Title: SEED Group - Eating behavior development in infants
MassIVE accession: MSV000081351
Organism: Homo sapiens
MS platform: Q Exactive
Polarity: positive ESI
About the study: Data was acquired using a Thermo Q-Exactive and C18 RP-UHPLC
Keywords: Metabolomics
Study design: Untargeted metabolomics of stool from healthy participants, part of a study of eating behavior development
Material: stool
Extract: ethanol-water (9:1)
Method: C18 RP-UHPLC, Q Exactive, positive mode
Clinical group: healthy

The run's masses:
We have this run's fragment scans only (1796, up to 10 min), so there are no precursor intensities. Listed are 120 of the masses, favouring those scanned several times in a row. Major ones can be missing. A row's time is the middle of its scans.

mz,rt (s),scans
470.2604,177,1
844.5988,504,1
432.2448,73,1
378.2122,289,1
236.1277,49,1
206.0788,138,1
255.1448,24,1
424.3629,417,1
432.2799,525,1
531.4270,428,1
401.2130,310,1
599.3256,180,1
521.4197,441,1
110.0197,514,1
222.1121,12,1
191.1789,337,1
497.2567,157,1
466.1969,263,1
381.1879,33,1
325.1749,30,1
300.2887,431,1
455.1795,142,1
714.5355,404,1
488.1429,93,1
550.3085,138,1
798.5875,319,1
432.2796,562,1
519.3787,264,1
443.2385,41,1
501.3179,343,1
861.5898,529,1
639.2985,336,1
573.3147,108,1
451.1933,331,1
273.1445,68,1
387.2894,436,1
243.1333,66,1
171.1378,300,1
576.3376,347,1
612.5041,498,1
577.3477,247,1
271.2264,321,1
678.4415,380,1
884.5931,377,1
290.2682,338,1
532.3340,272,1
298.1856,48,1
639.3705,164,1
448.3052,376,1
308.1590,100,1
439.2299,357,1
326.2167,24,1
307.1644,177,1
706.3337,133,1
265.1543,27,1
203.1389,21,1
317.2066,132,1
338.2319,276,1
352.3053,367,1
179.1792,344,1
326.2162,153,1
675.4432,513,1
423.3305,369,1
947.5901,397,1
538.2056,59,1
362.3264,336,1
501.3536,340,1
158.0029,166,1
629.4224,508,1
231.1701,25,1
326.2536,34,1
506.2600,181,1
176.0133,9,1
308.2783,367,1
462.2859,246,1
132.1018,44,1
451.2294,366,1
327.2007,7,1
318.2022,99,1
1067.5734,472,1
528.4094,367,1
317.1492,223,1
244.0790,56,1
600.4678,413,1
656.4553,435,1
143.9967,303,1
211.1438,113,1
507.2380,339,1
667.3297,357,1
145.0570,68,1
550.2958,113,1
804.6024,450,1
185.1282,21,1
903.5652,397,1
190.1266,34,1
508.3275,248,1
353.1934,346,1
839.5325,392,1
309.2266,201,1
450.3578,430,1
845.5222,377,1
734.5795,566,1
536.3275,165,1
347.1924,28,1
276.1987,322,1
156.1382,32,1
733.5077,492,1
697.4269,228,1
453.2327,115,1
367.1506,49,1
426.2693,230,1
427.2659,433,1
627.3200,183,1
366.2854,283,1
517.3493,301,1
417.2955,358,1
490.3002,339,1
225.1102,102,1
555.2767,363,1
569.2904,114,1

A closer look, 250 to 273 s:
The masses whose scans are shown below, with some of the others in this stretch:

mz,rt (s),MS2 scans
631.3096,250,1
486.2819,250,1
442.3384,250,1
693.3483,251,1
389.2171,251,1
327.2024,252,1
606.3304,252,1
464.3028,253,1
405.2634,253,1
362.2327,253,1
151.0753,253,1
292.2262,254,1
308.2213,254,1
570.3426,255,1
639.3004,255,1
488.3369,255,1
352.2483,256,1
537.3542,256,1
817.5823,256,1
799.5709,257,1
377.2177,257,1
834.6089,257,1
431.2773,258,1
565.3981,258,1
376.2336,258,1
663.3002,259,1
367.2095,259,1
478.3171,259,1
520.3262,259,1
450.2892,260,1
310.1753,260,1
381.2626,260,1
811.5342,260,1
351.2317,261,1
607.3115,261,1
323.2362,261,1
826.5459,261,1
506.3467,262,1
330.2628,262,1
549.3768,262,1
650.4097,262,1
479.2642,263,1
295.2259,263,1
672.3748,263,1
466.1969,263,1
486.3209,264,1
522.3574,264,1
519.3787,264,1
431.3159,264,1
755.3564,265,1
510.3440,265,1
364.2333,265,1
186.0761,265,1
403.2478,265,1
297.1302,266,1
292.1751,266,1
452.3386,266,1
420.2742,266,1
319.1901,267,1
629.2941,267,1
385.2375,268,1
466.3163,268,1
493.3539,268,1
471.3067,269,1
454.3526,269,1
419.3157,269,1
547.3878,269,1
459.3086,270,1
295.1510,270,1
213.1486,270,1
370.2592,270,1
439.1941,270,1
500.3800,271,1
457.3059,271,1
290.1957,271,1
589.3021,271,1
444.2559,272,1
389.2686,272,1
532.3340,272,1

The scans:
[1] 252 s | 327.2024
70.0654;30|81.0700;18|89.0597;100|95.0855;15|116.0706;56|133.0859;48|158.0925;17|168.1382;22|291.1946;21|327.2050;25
Tentative formulas, best first: C15H27N4O4+, score 0.39. Low-mass fragments fit 116.0706 C5H10NO2+, 95.0855 C7H11+, 89.0597 C4H9O2+, 81.0700 C6H9+, 70.0654 C4H8N+. Often a marker: 89.0597 (polyethylene glycol unit), 70.0654 (proline immonium); isomers are possible.

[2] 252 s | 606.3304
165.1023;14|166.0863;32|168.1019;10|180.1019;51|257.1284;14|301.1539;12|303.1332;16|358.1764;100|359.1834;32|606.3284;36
Low-mass fragments fit 165.1023 C9H13N2O+.

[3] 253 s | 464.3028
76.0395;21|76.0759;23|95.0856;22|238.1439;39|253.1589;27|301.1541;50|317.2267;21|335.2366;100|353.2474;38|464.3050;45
Ion formula probably C26H42NO6+. A better scan would help confirm this. Confidence 0.89.
Fragment ions:
- 464.3050: precursor
- 353.2474: C24H33O2+
- 335.2366: C24H31O+
- 317.2267: C24H29+
- 253.1589: C18H21O+
- 238.1439: C13H20NO3+
- 95.0856: C7H11+

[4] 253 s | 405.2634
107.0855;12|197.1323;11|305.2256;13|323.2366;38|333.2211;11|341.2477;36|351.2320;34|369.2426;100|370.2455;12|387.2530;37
Putatively 3a-7,12-diketo-cholanic-acid (C24H36O5, [M+H]+): CC(CCC(=O)O)C1CCC2C3C(=O)CC4CC(O)CCC4(C)C3CC(=O)C12C A positional isomer or stereoisomer could give the same spectrum.
Fragment ions:
- 387.2530: C24H35O4+ (H2O lost)
- 369.2426: C24H33O3+ (2 H2O lost)
- 351.2320: C24H31O2+ (3 H2O lost)
- 341.2477: C23H33O2+ (CH2O2 + H2O lost)
- 333.2211: C24H29O+
- 323.2366: C23H31O+
- 305.2256: C23H29+
- 197.1323: C15H17+
- 107.0855: C8H11+

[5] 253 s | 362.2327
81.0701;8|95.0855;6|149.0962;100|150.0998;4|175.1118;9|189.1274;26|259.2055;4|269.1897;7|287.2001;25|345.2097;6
Ion formula probably C21H32NO4+. Confidence 0.83.
Fragment ions:
- 287.2001: C19H27O2+ (C2H5NO2 lost)
- 269.1897: C19H25O+ (C2H7NO3 lost)
- 259.2055: C18H27O+ (C3H5NO3 lost)
- 189.1274: C13H17O+ (C8H15NO3 lost)
- 175.1118: C12H15O+ (C9H17NO3 lost)
- 149.0962: C10H13O+
- 95.0855: C7H11+
- 81.0701: C6H9+

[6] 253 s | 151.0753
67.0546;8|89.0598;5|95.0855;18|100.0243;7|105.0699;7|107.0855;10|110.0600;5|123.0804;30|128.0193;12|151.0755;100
Ion formula C9H11O2+; adduct and structure open. Confidence 0.96.
Fragment ions:
- 151.0755: precursor
- 123.0804: C8H11O+ (CO lost)
- 107.0855: C8H11+ (CO2 lost)
- 105.0699: C8H9+ (CH2O2 lost)
- 95.0855: C7H11+ (C2O2 lost)
- 67.0546: C5H7+ (C4H4O2 lost)

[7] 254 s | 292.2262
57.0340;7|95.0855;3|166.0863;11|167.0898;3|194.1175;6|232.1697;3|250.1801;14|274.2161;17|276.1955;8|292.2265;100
Ion formula C18H30NO2+; adduct and structure open. Confidence 0.97.
Fragment ions:
- 292.2265: precursor
- 276.1955: C17H26NO2+ (CH4 lost)
- 274.2161: C18H28NO+ (H2O lost)
- 250.1801: C15H24NO2+ (C3H6 lost)
- 232.1697: C15H22NO+ (C3H8O lost)
- 194.1175: C11H16NO2+ (C7H14 lost)
- 166.0863: C9H12NO2+ (C9H18 lost)
- 95.0855: C7H11+ (C11H19NO2 lost)
- 57.0340: C3H5O+

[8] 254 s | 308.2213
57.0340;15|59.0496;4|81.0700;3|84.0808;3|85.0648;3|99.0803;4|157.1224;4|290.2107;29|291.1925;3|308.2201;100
Ion formula C18H30NO3+; adduct and structure open. Confidence 0.97.
Fragment ions:
- 308.2201: precursor
- 290.2107: C18H28NO2+ (H2O lost)
- 157.1224: C9H17O2+ (C9H13NO lost)
- 99.0803: C6H11O+
- 85.0648: C5H9O+
- 84.0808: C5H10N+
- 81.0700: C6H9+
- 59.0496: C3H7O+
- 57.0340: C3H5O+

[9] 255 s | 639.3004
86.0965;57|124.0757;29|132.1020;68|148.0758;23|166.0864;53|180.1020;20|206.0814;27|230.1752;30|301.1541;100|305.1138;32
Low-mass fragments fit 132.1020 C6H14NO2+, 124.0757 C7H10NO+, 86.0965 C5H12N+. Often a marker: 86.0965 (leucine or isoleucine immonium); isomers are possible.

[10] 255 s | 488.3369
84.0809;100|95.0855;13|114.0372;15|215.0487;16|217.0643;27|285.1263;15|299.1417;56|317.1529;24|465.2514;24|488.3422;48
Ion formula probably C29H46NO5+. Confidence 0.79.
Fragment ions:
- 488.3422: precursor
- 217.0643: C16H9O+
- 95.0855: C7H11+
- 84.0809: C5H10N+

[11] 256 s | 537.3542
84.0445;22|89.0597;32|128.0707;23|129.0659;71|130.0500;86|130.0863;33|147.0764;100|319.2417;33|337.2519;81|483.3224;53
Tentative: Gln-CA (C29H48N2O7, [M+H]+), CC(CCC(=O)NC(CCC(N)=O)C(=O)O)C1CCC2C3C(O)CC4CC(O)CCC4(C)C3CC(O)C12C, or a close isomer. Could also be Gln-aMCA (CC(CCC(=O)NC(CCC(N)=O)C(=O)O)C1CCC2C3C(O)C(O)C4CC(O)CCC4(C)C3CCC12C).
Fragment ions:
- 483.3224: C29H43N2O4+ (3 H2O lost)
- 147.0764: C5H11N2O3+
- 130.0500: C5H8NO3+
- 129.0659: C5H9N2O2+
- 84.0445: C4H6NO+

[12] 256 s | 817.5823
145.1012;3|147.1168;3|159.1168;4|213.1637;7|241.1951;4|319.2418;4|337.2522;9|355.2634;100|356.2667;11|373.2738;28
Ion formula C48H81O10+; adduct and structure open. Confidence 1.00. Likely class: Steroids and steroid derivatives.
Fragment ions:
- 373.2738: C24H37O3+
- 355.2634: C24H35O2+
- 337.2522: C24H33O+
- 319.2418: C24H31+
- 213.1637: C16H21+
- 159.1168: C12H15+

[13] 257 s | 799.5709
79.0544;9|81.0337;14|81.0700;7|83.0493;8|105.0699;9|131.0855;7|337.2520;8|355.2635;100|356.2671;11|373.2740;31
Ion formula probably C48H79O9+. This ion alone may not settle the call. Confidence 0.88.
Fragment ions:
- 373.2740: C24H37O3+
- 355.2635: C24H35O2+
- 337.2520: C24H33O+
- 131.0855: C10H11+
- 105.0699: C8H9+
- 83.0493: C5H7O+
- 81.0700: C6H9+
- 81.0337: C5H5O+
- 79.0544: C6H7+

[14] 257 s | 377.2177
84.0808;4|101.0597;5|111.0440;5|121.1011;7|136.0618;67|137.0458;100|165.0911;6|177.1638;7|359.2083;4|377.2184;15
Low-mass fragments fit 137.0458 C5H5N4O+, 136.0618 C5H6N5+, 121.1011 C9H13+, 111.0440 C6H7O2+. Often a marker: 136.0618 (protonated adenine); isomers are possible.

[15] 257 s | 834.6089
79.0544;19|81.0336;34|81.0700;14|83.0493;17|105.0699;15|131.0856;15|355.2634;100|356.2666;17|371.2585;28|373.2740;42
Ion formula probably C48H84NO10+. This ion alone may not settle the call. Confidence 0.75.
Fragment ions:
- 373.2740: C24H37O3+
- 371.2585: C24H35O3+
- 355.2634: C24H35O2+
- 131.0856: C10H11+
- 105.0699: C8H9+
- 83.0493: C5H7O+
- 81.0700: C6H9+
- 81.0336: C5H5O+
- 79.0544: C6H7+

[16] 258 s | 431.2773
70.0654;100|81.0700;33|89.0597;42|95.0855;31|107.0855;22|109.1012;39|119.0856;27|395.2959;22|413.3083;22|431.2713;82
Low-mass fragments fit 119.0856 C9H11+, 109.1012 C8H13+, 107.0855 C8H11+, 95.0855 C7H11+, 89.0597 C4H9O2+, 81.0700 C6H9+, 70.0654 C4H8N+. Often a marker: 89.0597 (polyethylene glycol unit), 70.0654 (proline immonium); isomers are possible.

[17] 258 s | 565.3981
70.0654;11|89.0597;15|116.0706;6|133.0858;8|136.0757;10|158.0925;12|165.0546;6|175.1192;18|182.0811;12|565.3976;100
Likely Arg-CA, CC(CCC(=O)NC(CCCNC(=N)N)C(=O)O)C1CCC2C3C(O)CC4CC(O)CCC4(C)C3CC(O)C12C or a close isomer (C30H52N4O6, [M+H]+). Confidence 0.83.
Fragment ions:
- 565.3976: precursor
- 182.0811: C9H12NO3+
- 175.1192: C6H15N4O2+
- 165.0546: C9H9O3+
- 158.0925: C6H12N3O2+
- 136.0757: C8H10NO+
- 116.0706: C5H10NO2+
- 70.0654: C4H8N+

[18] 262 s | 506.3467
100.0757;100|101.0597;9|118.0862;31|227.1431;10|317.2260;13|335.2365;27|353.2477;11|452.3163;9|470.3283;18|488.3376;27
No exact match. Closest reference: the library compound, CC(CCC(=O)NCCCCC(=O)O)C1CCC2C3C(O)CC4CC(O)CCC4(C)C3CC(O)C12C ([M+H]+ 508.3633), shifted by -2.0157 (-H2). Likely C29H47NO6, observed as [M+H]+. Treat the relationship as a lead only.
Fragment ions:
- 227.1431: C16H19O+
- 118.0862: C5H12NO2+
- 101.0597: C5H9O2+
- 100.0757: C5H10NO+

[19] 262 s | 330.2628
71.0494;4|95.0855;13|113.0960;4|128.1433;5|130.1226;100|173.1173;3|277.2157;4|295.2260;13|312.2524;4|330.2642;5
Ion formula C18H36NO4+; adduct and structure open. Confidence 0.99.
Fragment ions:
- 330.2642: precursor
- 295.2260: C18H31O3+ (H2O + NH3 lost)
- 277.2157: C18H29O2+ (2 H2O + NH3 lost)
- 130.1226: C7H16NO+
- 128.1433: C8H18N+
- 113.0960: C7H13O+
- 95.0855: C7H11+

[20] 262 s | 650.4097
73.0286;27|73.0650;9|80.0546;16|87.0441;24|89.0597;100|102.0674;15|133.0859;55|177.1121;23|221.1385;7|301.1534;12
Low-mass fragments fit 89.0597 C4H9O2+, 87.0441 C4H7O2+, 73.0650 C4H9O+, 73.0286 C3H5O2+. Often a marker: 89.0597 (polyethylene glycol unit); isomers are possible.

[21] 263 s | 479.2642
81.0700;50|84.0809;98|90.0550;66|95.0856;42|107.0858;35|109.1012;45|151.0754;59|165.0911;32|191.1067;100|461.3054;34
Low-mass fragments fit 109.1012 C8H13+, 107.0858 C8H11+, 95.0856 C7H11+, 90.0550 C3H8NO2+, 84.0809 C5H10N+, 81.0700 C6H9+. Often a marker: 84.0809 (lysine or pipecolate immonium); isomers are possible.

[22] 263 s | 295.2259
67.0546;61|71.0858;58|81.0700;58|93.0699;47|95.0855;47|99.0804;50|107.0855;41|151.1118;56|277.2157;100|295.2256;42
C18H30O3, seen as [M+H]+: FA 18:3;O.
Fragment ions:
- 295.2256: precursor
- 277.2157: C18H29O2+ (H2O lost)
- 151.1118: C10H15O+ (C8H16O2 lost)
- 107.0855: C8H11+ (C10H20O3 lost)
- 99.0804: C6H11O+ (C12H20O2 lost)
- 95.0855: C7H11+
- 93.0699: C7H9+
- 81.0700: C6H9+
- 71.0858: C5H11+
- 67.0546: C5H7+

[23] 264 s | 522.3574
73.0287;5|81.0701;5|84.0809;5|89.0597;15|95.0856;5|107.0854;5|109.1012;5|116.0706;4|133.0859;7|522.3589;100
Low-mass fragments fit 116.0706 C5H10NO2+, 109.1012 C8H13+, 107.0854 C8H11+, 95.0856 C7H11+, 89.0597 C4H9O2+, 84.0809 C5H10N+, 81.0701 C6H9+, 73.0287 C3H5O2+. Often a marker: 89.0597 (polyethylene glycol unit), 84.0809 (lysine or pipecolate immonium); isomers are possible.

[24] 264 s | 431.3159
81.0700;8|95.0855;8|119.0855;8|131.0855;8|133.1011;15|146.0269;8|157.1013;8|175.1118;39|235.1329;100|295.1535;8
Ion formula C27H43O4+; adduct and structure open. Confidence 0.95.
Fragment ions:
- 235.1329: C14H19O3+ (C13H24O lost)
- 175.1118: C12H15O+
- 157.1013: C12H13+
- 131.0855: C10H11+
- 119.0855: C9H11+
- 95.0855: C7H11+
- 81.0700: C6H9+

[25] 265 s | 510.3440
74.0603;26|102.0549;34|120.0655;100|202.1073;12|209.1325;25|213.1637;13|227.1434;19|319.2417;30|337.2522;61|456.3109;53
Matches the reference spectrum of Thr-CA. Formula C28H47NO7, ion [M+H]+, structure CC(O)C(NC(=O)CCC(C)C1CCC2C3C(O)CC4CC(O)CCC4(C)C3CC(O)C12C)C(=O)O.
Fragment ions:
- 456.3109: C28H42NO4+ (3 H2O lost)
- 227.1434: C16H19O+
- 213.1637: C16H21+
- 209.1325: C16H17+
- 202.1073: C9H16NO4+ (*C(C)CCC(=O)NC(C(=O)O)C(C)O)
- 120.0655: C4H10NO3+ (*NC(C(=O)O)C(C)O)
- 102.0549: C4H8NO2+

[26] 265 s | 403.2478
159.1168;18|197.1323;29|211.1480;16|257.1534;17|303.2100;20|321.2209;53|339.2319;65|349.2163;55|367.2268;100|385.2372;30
Putatively Dehydrocholic acid (C24H34O5, [M+H]+): C12CC(=O)CCC1(C)C1CC(=O)C3(C)C(C(C)CCC(=O)O)CCC3C1C(=O)C2.
Fragment ions:
- 385.2372: C24H33O4+ (H2O lost)
- 367.2268: C24H31O3+ (2 H2O lost)
- 349.2163: C24H29O2+ (3 H2O lost)
- 339.2319: C23H31O2+ (CH2O2 + H2O lost)
- 321.2209: C23H29O+
- 303.2100: C23H27+
- 257.1534: C17H21O2+ (C7H14O3 lost)
- 211.1480: C16H19+ (C8H16O5 lost)
- 197.1323: C15H17+
- 159.1168: C12H15+

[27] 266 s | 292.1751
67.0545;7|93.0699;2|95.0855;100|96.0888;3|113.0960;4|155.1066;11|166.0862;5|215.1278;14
Likely formula C13H22O6 ([M+NH4]+, ion C13H26NO6+). Confidence 0.99.
Fragment ions:
- 215.1278: C11H19O4+ (C2H7NO2 lost)
- 155.1066: C9H15O2+ (C4H11NO4 lost)
- 95.0855: C7H11+ (C6H15NO6 lost)
- 67.0545: C5H7+

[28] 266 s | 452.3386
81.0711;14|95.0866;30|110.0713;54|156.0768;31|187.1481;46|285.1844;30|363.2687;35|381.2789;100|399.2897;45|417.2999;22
Likely formula C26H42O5 ([M+NH4]+, ion C26H46NO5+). Confidence 0.96. Likely class: Steroids and steroid derivatives.
Fragment ions:
- 417.2999: C26H41O4+ (H2O + NH3 lost)
- 399.2897: C26H39O3+ (2 H2O + NH3 lost)
- 381.2789: C26H37O2+
- 363.2687: C26H35O+
- 187.1481: C14H19+

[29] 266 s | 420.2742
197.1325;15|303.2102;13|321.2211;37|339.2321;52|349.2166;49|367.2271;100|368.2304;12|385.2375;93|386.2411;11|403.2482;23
Elutes with scan 26, and together they fit one molecule, C24H34O5, as [M+H]+ there and [M+NH4]+ here. Level 3: C24H34O5 | [M+NH4]+ | Dehydrocholic acid or isomer | CC(CCC(=O)O)C1CCC2C3C(=O)CC4CC(=O)CCC4(C)C3CC(=O)C12C.
Fragment ions:
- 403.2482: C24H35O5+ (NH3 lost)
- 385.2375: C24H33O4+ (H2O + NH3 lost)
- 367.2271: C24H31O3+ (2 H2O + NH3 lost)
- 349.2166: C24H29O2+
- 339.2321: C23H31O2+
- 321.2211: C23H29O+
- 197.1325: C15H17+

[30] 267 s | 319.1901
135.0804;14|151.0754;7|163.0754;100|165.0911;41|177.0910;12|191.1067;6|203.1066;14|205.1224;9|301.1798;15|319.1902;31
Ion formula C19H27O4+; adduct and structure open. Confidence 1.00.
Fragment ions:
- 319.1902: precursor
- 301.1798: C19H25O3+ (H2O lost)
- 205.1224: C13H17O2+ (C6H10O2 lost)
- 203.1066: C13H15O2+ (C6H12O2 lost)
- 191.1067: C12H15O2+ (C7H12O2 lost)
- 177.0910: C11H13O2+ (C8H14O2 lost)
- 165.0911: C10H13O2+ (C9H14O2 lost)
- 163.0754: C10H11O2+ (C9H16O2 lost)
- 151.0754: C9H11O2+ (C10H16O2 lost)
- 135.0804: C9H11O+ (C10H16O3 lost)

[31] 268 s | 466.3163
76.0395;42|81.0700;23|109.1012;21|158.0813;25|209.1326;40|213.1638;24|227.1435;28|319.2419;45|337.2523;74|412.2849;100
[M+H]+, C26H43NO6, CC(CCC(=O)NCC(=O)O)C1CCC2C3C(O)CC4CC(O)CCC4(C)C3CC(O)C12C, glycocholic acid [level 2] A positional isomer or stereoisomer could give the same spectrum.
Fragment ions:
- 412.2849: C26H38NO3+ (3 H2O lost)
- 337.2523: C24H33O+
- 319.2419: C24H31+
- 227.1435: C16H19O+
- 213.1638: C16H21+
- 209.1326: C16H17+
- 158.0813: C7H12NO3+ (*C(C)CCC(=O)NCC(=O)O)
- 109.1012: C8H13+
- 81.0700: C6H9+
- 76.0395: C2H6NO2+

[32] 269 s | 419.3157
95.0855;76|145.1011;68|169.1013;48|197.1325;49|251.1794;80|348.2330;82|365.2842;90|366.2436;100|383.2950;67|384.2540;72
Ion formula C26H43O4+; adduct and structure open. Confidence 0.98.
Fragment ions:
- 383.2950: C26H39O2+ (2 H2O lost)
- 365.2842: C26H37O+ (3 H2O lost)
- 197.1325: C15H17+
- 169.1013: C13H13+
- 145.1011: C11H13+
- 95.0855: C7H11+

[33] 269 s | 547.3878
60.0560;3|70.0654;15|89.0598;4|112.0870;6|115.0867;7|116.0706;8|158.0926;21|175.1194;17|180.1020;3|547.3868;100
Likely formula C30H50N4O5 ([M+H]+, ion C30H51N4O5+). Confidence 0.82.
Fragment ions:
- 547.3868: precursor
- 180.1020: C10H14NO2+
- 175.1194: C6H15N4O2+
- 158.0926: C6H12N3O2+
- 116.0706: C5H10NO2+
- 115.0867: C5H11N2O+
- 112.0870: C5H10N3+
- 70.0654: C4H8N+

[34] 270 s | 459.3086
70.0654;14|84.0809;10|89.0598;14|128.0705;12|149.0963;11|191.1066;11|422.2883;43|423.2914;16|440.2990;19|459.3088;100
Low-mass fragments fit 149.0963 C10H13O+, 128.0705 C6H10NO2+, 89.0598 C4H9O2+, 84.0809 C5H10N+, 70.0654 C4H8N+. Often a marker: 89.0598 (polyethylene glycol unit), 84.0809 (lysine or pipecolate immonium), 70.0654 (proline immonium); isomers are possible.

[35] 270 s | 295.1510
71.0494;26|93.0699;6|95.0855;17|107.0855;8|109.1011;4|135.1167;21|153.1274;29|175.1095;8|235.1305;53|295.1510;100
Likely formula C14H24O5 ([M+Na]+, ion C14H24NaO5+). A better scan would help confirm this. Confidence 0.85.
Fragment ions:
- 295.1510: precursor
- 235.1305: C12H20NaO3+ (C2H4O2 lost)
- 175.1095: C10H16NaO+ (C4H8O4 lost)
- 153.1274: C10H17O+ (C4H7NaO4 lost)
- 135.1167: C10H15+ (C4H9NaO5 lost)
- 109.1011: C8H13+ (C6H11NaO5 lost)
- 107.0855: C8H11+ (C6H13NaO5 lost)
- 95.0855: C7H11+
- 93.0699: C7H9+
- 71.0494: C4H7O+

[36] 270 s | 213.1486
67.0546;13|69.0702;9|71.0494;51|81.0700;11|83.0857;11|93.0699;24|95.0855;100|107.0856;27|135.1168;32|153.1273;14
Ion formula C12H21O3+; adduct and structure open. Confidence 1.00.
Fragment ions:
- 153.1273: C10H17O+ (C2H4O2 lost)
- 135.1168: C10H15+ (C2H6O3 lost)
- 107.0856: C8H11+ (C4H10O3 lost)
- 95.0855: C7H11+ (C5H10O3 lost)
- 93.0699: C7H9+ (C5H12O3 lost)
- 83.0857: C6H11+ (C6H10O3 lost)
- 81.0700: C6H9+ (C6H12O3 lost)
- 71.0494: C4H7O+ (C8H14O2 lost)
- 69.0702: C5H9+ (C7H12O3 lost)
- 67.0546: C5H7+ (C7H14O3 lost)

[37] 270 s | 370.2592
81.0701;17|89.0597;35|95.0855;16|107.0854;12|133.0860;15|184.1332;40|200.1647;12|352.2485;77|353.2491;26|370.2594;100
Ion formula C20H36NO5+; adduct and structure open. Confidence 0.99.
Fragment ions:
- 370.2594: precursor
- 352.2485: C20H34NO4+ (H2O lost)
- 200.1647: C11H22NO2+ (C9H14O3 lost)
- 184.1332: C10H18NO2+ (C10H18O3 lost)
- 107.0854: C8H11+
- 95.0855: C7H11+
- 81.0701: C6H9+

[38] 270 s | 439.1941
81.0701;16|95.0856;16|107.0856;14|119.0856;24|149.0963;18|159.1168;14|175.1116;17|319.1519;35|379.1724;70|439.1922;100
Mass differences fit C2H4O2 to 379.1724. Low-mass fragments fit 159.1168 C12H15+, 149.0963 C10H13O+, 119.0856 C9H11+, 107.0856 C8H11+, 95.0856 C7H11+, 81.0701 C6H9+.

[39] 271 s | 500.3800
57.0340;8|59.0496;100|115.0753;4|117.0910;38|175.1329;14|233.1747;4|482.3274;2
Likely PPG (8), CC(O)COC(C)COC(C)COC(C)COC(C)COC(C)COC(C)COC(C)CO (C24H50O9, [M+NH4]+). Confidence 0.72.
Chance of each structure for C24H50O9 [M+NH4]+:
- 0.72 PPG (8), CC(O)COC(C)COC(C)COC(C)COC(C)COC(C)COC(C)COC(C)CO
- 0.06 CC(O)COC(C)COC(C)COC(C)COCC(C)OCC(C)OCC(C)OCC(C)O
- 0.22 other
Fragment ions:
- 233.1747: C12H25O4+
- 175.1329: C9H19O3+
- 117.0910: C6H13O2+
- 115.0753: C6H11O2+
- 59.0496: C3H7O+
- 57.0340: C3H5O+

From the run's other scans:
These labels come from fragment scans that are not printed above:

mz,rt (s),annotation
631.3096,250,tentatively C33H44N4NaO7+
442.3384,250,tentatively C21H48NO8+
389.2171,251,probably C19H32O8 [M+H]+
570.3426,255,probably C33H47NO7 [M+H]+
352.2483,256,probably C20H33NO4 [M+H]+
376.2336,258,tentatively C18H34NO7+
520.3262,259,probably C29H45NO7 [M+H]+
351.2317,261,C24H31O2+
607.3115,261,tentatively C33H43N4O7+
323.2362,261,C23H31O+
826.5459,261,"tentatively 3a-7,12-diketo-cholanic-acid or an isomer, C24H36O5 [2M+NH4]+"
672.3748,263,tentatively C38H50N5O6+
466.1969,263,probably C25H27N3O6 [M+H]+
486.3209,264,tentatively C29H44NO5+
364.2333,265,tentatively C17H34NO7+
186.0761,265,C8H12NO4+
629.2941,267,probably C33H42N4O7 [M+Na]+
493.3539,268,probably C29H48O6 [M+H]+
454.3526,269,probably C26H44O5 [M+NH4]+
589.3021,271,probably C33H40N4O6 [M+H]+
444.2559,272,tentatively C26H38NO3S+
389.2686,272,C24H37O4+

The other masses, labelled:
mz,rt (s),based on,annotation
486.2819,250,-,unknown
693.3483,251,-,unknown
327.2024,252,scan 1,unknown
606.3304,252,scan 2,unknown
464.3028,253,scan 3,tentatively C26H42NO6+
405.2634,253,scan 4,"putatively 3a-7,12-diketo-cholanic-acid, C24H36O5 [M+H]+"
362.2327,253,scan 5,tentatively C21H32NO4+
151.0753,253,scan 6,C9H11O2+
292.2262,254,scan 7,C18H30NO2+
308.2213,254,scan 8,C18H30NO3+
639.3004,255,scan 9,unknown
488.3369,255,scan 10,tentatively C29H46NO5+
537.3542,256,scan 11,"tentatively Gln-CA or an isomer, C29H48N2O7 [M+H]+"
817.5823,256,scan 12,C48H81O10+
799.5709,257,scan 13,tentatively C48H79O9+
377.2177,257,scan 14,unknown
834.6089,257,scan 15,tentatively C48H84NO10+
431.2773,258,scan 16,unknown
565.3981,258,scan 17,"likely Arg-CA or an isomer, C30H52N4O6 [M+H]+"
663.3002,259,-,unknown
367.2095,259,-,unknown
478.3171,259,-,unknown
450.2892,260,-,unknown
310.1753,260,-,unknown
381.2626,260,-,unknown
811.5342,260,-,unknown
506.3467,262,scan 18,probably C29H47NO6 [M+H]+
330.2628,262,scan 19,C18H36NO4+
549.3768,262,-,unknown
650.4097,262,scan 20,unknown
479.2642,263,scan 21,unknown
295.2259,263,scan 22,"putatively FA 18:3;O, C18H30O3 [M+H]+"
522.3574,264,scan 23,unknown
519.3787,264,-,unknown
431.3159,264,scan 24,C27H43O4+
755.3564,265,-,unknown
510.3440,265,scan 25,"putatively Thr-CA, C28H47NO7 [M+H]+"
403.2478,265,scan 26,"putatively Dehydrocholic acid, C24H34O5 [M+H]+"
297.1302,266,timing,probably [M+Na]+ of the molecule that gives 292.1751 (C13H22O6)
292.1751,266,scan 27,probably C13H22O6 [M+NH4]+
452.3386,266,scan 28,probably C26H42O5 [M+NH4]+
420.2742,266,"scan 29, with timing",probably [M+NH4]+ of the molecule that gives 403.2478 (putatively Dehydrocholic acid)
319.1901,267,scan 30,C19H27O4+
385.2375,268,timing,probably [M+H-H2O]+ of the molecule that gives 403.2478 (putatively Dehydrocholic acid)
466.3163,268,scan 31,"putatively glycocholic acid, C26H43NO6 [M+H]+"
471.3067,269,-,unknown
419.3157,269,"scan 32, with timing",probably [M+H-H2O]+ of the molecule that gives 454.3526 (C26H44O5)
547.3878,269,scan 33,probably C30H50N4O5 [M+H]+
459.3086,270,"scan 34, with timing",probably [M+Na]+ of the molecule that gives 454.3526 (C26H44O5)
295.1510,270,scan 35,probably C14H24O5 [M+Na]+
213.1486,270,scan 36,C12H21O3+
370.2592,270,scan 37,C20H36NO5+
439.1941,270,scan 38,unknown
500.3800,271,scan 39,"likely PPG (8), C24H50O9 [M+NH4]+, usually a lab contaminant"
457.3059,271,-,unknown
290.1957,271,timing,probably [M+NH4]+ of the molecule that gives 295.1510 (C14H24O5)
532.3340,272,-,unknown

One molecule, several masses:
- At 265 s, 3 masses probably come from one molecule, putatively Dehydrocholic acid (C24H34O5): 403.2478 [M+H]+, 420.2742 [M+NH4]+ and 385.2375 [M+H-H2O]+.
- At 266 s, 2 masses probably come from one molecule, C13H22O6: 292.1751 [M+NH4]+ and 297.1302 [M+Na]+.
- At 269 s, 3 masses probably come from one molecule, C26H44O5: 454.3526 [M+NH4]+, 459.3086 [M+Na]+ and 419.3157 [M+H-H2O]+.
- At 270 s, 2 masses probably come from one molecule, C14H24O5: 295.1510 [M+Na]+ and 290.1957 [M+NH4]+.